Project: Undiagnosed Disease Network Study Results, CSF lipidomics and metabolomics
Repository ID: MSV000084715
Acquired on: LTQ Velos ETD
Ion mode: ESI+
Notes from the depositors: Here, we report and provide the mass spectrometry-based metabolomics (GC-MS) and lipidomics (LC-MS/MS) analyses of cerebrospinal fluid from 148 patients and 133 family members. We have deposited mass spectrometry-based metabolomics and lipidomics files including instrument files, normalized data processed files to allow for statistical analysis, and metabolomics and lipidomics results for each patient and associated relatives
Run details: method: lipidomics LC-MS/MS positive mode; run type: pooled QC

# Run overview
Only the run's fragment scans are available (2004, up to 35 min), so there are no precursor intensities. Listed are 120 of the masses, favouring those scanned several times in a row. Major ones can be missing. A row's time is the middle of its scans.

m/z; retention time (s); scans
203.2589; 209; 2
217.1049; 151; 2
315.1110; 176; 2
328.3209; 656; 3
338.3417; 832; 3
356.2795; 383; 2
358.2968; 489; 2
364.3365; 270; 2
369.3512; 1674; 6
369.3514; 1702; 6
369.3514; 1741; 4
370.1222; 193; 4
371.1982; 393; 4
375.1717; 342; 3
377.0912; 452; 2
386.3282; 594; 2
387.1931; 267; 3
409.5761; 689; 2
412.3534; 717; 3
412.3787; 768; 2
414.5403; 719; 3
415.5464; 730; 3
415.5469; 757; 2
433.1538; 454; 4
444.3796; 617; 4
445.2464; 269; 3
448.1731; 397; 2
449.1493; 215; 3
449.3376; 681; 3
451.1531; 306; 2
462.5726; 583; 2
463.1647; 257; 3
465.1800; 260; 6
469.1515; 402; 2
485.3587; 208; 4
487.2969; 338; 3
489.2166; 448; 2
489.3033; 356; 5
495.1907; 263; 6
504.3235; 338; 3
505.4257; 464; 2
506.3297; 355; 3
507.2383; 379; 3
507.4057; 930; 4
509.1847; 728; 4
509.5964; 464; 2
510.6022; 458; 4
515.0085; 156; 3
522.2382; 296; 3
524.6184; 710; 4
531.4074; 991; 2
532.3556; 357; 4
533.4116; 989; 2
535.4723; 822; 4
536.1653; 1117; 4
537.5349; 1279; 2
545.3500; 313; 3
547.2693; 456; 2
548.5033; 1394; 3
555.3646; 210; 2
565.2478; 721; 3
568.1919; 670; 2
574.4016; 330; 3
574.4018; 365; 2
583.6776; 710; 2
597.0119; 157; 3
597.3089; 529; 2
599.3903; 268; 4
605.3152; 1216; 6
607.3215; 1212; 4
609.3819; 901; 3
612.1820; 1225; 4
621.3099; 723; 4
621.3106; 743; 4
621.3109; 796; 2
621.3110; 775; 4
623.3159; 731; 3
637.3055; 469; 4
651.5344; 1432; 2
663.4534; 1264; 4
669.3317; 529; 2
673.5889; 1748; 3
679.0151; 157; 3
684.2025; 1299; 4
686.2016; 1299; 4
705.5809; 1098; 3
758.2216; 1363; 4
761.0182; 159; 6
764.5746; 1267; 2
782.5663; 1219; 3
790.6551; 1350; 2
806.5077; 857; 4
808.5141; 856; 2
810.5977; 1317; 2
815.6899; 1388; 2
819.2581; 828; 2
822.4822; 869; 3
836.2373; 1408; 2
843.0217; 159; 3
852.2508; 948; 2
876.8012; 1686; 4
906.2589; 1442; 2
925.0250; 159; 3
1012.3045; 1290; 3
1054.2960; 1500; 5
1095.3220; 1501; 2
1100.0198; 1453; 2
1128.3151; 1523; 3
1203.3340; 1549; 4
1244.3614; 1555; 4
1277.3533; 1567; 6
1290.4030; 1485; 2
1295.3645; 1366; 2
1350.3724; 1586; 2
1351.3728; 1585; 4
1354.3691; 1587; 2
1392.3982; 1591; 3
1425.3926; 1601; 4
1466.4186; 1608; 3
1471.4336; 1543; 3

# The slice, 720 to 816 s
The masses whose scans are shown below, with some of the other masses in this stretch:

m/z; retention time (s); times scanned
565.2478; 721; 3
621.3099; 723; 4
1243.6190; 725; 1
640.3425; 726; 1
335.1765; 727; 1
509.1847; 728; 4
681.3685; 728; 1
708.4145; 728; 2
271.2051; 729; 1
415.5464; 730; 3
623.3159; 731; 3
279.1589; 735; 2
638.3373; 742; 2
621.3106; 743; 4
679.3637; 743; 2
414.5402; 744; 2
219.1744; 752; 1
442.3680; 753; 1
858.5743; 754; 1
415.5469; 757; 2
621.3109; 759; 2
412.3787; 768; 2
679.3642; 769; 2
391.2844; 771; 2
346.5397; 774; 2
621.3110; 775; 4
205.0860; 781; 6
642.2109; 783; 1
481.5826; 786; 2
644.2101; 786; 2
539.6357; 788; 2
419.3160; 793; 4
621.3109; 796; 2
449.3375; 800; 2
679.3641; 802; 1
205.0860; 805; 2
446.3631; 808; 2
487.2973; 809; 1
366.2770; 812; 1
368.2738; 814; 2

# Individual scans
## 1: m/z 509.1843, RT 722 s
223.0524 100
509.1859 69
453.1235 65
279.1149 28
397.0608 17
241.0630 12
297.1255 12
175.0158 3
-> Likely metal adduct ion. (p = 0.66)

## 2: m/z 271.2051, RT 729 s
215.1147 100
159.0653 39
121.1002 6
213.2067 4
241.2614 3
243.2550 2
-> Ion formula probably C19H27O+. This scan alone may not settle the call. Much of the strong signal is not assigned to this ion.

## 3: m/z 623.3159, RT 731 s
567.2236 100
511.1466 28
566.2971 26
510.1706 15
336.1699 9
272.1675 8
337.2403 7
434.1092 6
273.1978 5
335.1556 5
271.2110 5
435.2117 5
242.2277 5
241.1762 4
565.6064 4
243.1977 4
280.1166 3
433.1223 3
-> Ion formula probably C33H51O7P2+. The selected precursor is its M+2 isotope peak.

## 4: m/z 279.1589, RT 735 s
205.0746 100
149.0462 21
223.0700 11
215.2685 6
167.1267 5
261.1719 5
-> The ion is C16H23O4+. This scan alone may not settle the call. Much of the strong signal is not assigned to this ion.

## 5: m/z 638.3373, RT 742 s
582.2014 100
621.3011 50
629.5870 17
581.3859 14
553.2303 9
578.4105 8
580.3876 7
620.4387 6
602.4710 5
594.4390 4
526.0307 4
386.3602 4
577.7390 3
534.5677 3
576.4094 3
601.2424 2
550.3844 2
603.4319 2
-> Ion formula probably C33H54NO7P2+. Another ion of the same compound would help confirm this. Much of the strong signal is not assigned to this ion.

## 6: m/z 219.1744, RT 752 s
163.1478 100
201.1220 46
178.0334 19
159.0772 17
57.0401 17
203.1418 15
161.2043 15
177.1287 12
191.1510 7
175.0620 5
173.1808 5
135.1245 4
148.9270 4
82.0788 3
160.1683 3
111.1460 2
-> Ion formula probably C15H23O+.

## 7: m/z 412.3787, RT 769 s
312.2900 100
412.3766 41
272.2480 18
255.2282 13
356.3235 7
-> Ion formula probably C25H50NO3+. (p = 0.56).
Peak formulas, by exact mass: m/z 312.2900 C19H38NO2+; m/z 412.3766 precursor

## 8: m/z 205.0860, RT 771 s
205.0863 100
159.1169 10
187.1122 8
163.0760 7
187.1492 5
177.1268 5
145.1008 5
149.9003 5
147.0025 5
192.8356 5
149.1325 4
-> Ion formula probably C12H13O3+. This scan alone may not settle the call.

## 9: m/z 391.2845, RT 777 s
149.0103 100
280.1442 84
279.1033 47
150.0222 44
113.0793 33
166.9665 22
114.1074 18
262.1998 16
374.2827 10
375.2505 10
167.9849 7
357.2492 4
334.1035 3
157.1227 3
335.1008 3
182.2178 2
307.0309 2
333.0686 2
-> Ion formula probably C24H39O4+. This scan alone may not settle the call. Much of the strong signal is not assigned to this ion.

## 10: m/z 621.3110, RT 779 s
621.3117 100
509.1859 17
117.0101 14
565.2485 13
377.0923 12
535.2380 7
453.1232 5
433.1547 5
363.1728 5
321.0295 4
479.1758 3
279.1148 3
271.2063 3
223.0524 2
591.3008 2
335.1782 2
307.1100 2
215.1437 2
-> Tentatively CC(C)(C)c1ccc(OP2OCC3(CO2)COP(=O)(Oc2ccc(C(C)(C)C)cc2C(C)(C)C)OC3)c(C(C)(C)C)c1 (C33H50O7P2, [M+H]+). (p = 0.55).
Peak formulas, by exact mass: m/z 215.1437 C15H19O+; m/z 223.0524 C11H12O3P+; m/z 271.2063 C19H27O+; m/z 279.1148 C15H20O3P+; m/z 307.1100 C16H20O4P+; m/z 321.0295 C11H15O7P2+; m/z 335.1782 C19H28O3P+; m/z 363.1728 C20H28O4P+; m/z 377.0923 C15H23O7P2+; m/z 433.1547 C19H31O7P2+; m/z 453.1232 C21H27O7P2+; m/z 479.1758 C24H33O6P2+; m/z 509.1859 C25H35O7P2+; m/z 535.2380 C28H41O6P2+ (C5H10O lost); m/z 565.2485 C29H43O7P2+ (C4H8 lost); m/z 591.3008 C32H49O6P2+ (CH2O lost); m/z 621.3117 precursor
Structure candidates for C33H50O7P2 [M+H]+, most likely first: CC(C)(C)c1ccc(OP2OCC3(CO2)COP(=O)(Oc2ccc(C(C)(C)C)cc2C(C)(C)C)OC3)c(C(C)(C)C)c1 0.55; something else 0.45

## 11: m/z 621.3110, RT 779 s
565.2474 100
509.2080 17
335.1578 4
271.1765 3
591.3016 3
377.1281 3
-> Likely formula C33H50O7P2 ([M+H]+, ion C33H51O7P2+). This scan alone may not settle the call. (p = 0.79).
Peak formulas, by exact mass: m/z 565.2474 C29H43O7P2+ (C4H8 lost)
Structure candidates for C33H50O7P2 [M+H]+, most likely first: CC(C)(C)c1ccc(OP2OCC3(CO2)COP(=O)(Oc2ccc(C(C)(C)C)cc2C(C)(C)C)OC3)c(C(C)(C)C)c1 0.26; CC(C)(C)c1ccc(OP2(=O)OCC3(CO2)COP(=O)(c2ccc(C(C)(C)C)cc2C(C)(C)C)OC3)c(C(C)(C)C)c1 (in silico) 0.03; something else 0.71

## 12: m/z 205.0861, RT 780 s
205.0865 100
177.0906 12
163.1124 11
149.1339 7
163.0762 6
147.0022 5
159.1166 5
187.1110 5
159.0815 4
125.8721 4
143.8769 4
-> Ion formula probably C12H13O3+. This scan alone may not settle the call.

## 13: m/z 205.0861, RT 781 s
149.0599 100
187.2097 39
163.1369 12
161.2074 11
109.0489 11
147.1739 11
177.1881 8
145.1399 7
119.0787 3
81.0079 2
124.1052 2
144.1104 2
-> Ion formula probably C12H13O3+. This scan alone may not settle the call. (p = 0.80).
Peak formulas, by exact mass: m/z 149.0599 C9H9O2+ (C3H4O lost)

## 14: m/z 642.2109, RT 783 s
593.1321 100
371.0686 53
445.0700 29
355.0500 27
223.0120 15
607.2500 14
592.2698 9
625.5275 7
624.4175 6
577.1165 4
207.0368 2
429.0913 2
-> Likely siloxane background ion. This scan alone may not settle the call. (p = 0.93)

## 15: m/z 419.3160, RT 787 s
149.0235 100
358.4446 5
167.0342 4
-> Ion formula probably C26H43O4+. (p = 0.54).
Peak formulas, by exact mass: m/z 149.0235 C8H5O3+
Structure candidates for C26H42O4 [M+H]+, most likely first: Diisononyl phthalate, CC(C)CCCCCCOC(=O)c1ccccc1C(=O)OCCCCCCC(C)C 0.30; something else 0.70

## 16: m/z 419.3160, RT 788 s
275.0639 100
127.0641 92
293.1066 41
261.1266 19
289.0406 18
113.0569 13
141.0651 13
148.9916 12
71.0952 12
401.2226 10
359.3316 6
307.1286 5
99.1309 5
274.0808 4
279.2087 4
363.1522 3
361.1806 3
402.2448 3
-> The ion is C26H43O4+. This scan alone may not settle the call. Much of the strong signal is not assigned to this ion.

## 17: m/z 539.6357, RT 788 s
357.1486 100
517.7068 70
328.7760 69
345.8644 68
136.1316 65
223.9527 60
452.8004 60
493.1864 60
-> Likely inorganic or metal-containing ion. (p = 0.65)

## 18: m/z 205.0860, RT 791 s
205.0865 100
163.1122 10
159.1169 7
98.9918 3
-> The ion is C12H13O3+. This scan alone may not settle the call.

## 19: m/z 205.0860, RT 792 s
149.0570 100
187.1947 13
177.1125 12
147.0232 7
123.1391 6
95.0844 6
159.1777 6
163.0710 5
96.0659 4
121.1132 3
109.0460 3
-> Ion formula probably C12H13O3+. This scan alone may not settle the call. Much of the strong signal is not assigned to this ion.

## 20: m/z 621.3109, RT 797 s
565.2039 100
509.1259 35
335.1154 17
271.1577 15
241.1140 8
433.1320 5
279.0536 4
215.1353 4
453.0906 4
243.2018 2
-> The ion is C33H51O7P2+. This scan alone may not settle the call. Much of the strong signal is not assigned to this ion.

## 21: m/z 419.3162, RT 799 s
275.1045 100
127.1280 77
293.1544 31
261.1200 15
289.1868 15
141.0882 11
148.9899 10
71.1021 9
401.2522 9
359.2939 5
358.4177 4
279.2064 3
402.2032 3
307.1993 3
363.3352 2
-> The ion is C26H43O4+. This scan alone may not settle the call. Much of the strong signal is not assigned to this ion.

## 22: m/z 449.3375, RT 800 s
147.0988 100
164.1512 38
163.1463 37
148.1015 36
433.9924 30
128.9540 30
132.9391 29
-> The ion is C26H45N2O4+. This scan alone may not settle the call.

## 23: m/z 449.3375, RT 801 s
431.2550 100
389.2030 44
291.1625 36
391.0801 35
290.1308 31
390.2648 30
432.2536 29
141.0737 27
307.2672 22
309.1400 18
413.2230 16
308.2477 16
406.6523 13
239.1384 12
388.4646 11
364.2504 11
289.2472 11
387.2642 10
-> The ion is C26H45N2O4+. This scan alone may not settle the call. Much of the strong signal is not assigned to this ion.

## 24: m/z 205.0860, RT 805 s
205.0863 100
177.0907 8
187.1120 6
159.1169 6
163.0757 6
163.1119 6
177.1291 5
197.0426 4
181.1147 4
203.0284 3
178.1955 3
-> Ion formula probably C12H13O3+. This scan alone may not settle the call.

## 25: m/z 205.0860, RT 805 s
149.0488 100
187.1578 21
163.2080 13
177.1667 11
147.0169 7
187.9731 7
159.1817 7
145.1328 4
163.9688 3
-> Ion formula probably C12H13O3+. This scan alone may not settle the call. Much of the strong signal is not assigned to this ion.

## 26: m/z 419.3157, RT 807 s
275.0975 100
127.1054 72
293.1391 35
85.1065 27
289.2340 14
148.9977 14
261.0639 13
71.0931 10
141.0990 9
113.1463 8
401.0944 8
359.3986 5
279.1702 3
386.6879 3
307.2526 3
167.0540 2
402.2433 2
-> The ion is C26H43O4+. This scan alone may not settle the call. Much of the strong signal is not assigned to this ion.

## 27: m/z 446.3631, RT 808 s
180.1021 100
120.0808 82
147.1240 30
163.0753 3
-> [M+H]+ of C28H47NO3; a weak lead is 2-(octadecanoylamino)-4-phenylbutanoic acid, CCCCCCCCCCCCCCCCCC(=O)NC(CCc1ccccc1)C(=O)O or something close to it. (p = 0.51).
Peak formulas, by exact mass: m/z 120.0808 C8H10N+; m/z 180.1021 C10H14NO2+

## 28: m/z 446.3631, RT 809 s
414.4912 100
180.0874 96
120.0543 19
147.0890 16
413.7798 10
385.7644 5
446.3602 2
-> The ion is C28H48NO3+. This scan alone may not settle the call. Much of the strong signal is not assigned to this ion.

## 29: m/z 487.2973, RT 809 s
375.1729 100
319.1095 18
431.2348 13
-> Tentatively CC(C)(C)c1cc2c(c(C(C)(C)C)c1)OP(=O)(O)Oc1c(cc(C(C)(C)C)cc1C(C)(C)C)C2 (C29H43O4P, [M+H]+). (p = 0.54). Class: Organic phosphoric acids and derivatives.
Peak formulas, by exact mass: m/z 319.1095 C17H20O4P+; m/z 375.1729 C21H28O4P+; m/z 431.2348 C25H36O4P+ (C4H8 lost)
Structure candidates for C29H43O4P [M+H]+, most likely first: CC(C)(C)c1cc2c(c(C(C)(C)C)c1)OP(=O)(O)Oc1c(cc(C(C)(C)C)cc1C(C)(C)C)C2 0.54; CC(C)(C)c1ccc2c(C(C)(C)C)c1Cc1c(C(C)(C)C)ccc(c1C(C)(C)C)OP(=O)(O)O2 0.04; COP1(=O)Oc2c(cc(C(C)(C)C)cc2C(C)(C)C)-c2cc(C(C)(C)C)cc(C(C)(C)C)c2O1 0.04; CC(C)(C)c1cc2c(c(C(C)(C)C)c1)Cc1c(cc(C(C)(C)C)cc1C(C)(C)C)OP(=O)(O)O2 0.04; something else 0.34

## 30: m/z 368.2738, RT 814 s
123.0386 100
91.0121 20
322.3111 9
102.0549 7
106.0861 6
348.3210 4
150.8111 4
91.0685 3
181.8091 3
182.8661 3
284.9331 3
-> Small ions: 106.0861 C4H12NO2+, 102.0549 C4H8NO2+.

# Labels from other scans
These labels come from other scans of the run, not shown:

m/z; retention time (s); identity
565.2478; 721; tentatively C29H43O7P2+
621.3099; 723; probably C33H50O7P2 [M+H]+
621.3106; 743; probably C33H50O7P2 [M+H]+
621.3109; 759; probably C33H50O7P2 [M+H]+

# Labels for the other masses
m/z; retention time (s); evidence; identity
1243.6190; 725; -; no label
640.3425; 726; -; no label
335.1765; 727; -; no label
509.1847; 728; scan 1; probably a metal adduct ion
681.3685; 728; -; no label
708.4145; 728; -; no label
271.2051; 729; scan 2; tentatively C19H27O+ (the spectrum may be mixed)
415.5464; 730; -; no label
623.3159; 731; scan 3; perhaps an isotope peak of C33H51O7P2+
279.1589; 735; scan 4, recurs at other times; probably C16H23O4+ (the spectrum may be mixed) (perhaps background, or a peak's tail)
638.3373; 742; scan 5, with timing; probably [M+NH4]+ of the molecule that gives 621.3106 (C33H50O7P2)
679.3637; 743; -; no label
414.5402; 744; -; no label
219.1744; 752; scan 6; tentatively C15H23O+
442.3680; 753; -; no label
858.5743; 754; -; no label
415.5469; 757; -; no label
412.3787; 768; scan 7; tentatively C25H50NO3+
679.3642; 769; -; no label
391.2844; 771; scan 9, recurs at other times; tentatively C24H39O4+ (the spectrum may be mixed) (perhaps background, or a peak's tail)
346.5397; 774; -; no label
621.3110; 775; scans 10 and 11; tentatively CC(C)(C)c1ccc(OP2OCC3(CO2)COP(=O)(Oc2ccc(C(C)(C)C)cc2C(C)(C)C)OC3)c(C(C)(C)C)c1, C33H50O7P2 [M+H]+, usually a lab contaminant
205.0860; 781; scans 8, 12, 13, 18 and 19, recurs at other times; tentatively C12H13O3+ (perhaps background, or a peak's tail)
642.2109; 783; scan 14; probably a siloxane background ion
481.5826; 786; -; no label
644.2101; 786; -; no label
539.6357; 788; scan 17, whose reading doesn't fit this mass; no label
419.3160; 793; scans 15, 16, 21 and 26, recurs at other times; tentatively C26H43O4+ (perhaps background, or a peak's tail)
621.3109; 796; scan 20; probably C33H51O7P2+ (the spectrum may be mixed)
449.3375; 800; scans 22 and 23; probably C26H45N2O4+
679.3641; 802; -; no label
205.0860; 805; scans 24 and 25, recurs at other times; tentatively C12H13O3+ (perhaps background, or a peak's tail)
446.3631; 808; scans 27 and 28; tentatively 2-(octadecanoylamino)-4-phenylbutanoic acid or an isomer, C28H47NO3 [M+H]+
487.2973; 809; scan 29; tentatively CC(C)(C)c1cc2c(c(C(C)(C)C)c1)OP(=O)(O)Oc1c(cc(C(C)(C)C)cc1C(C)(C)C)C2, C29H43O4P [M+H]+, usually a lab contaminant
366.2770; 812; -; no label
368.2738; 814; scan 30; no label

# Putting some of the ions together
- At 743 s, 2 masses probably come from one molecule, C33H50O7P2: 621.3106 [M+H]+ and 638.3373 [M+NH4]+.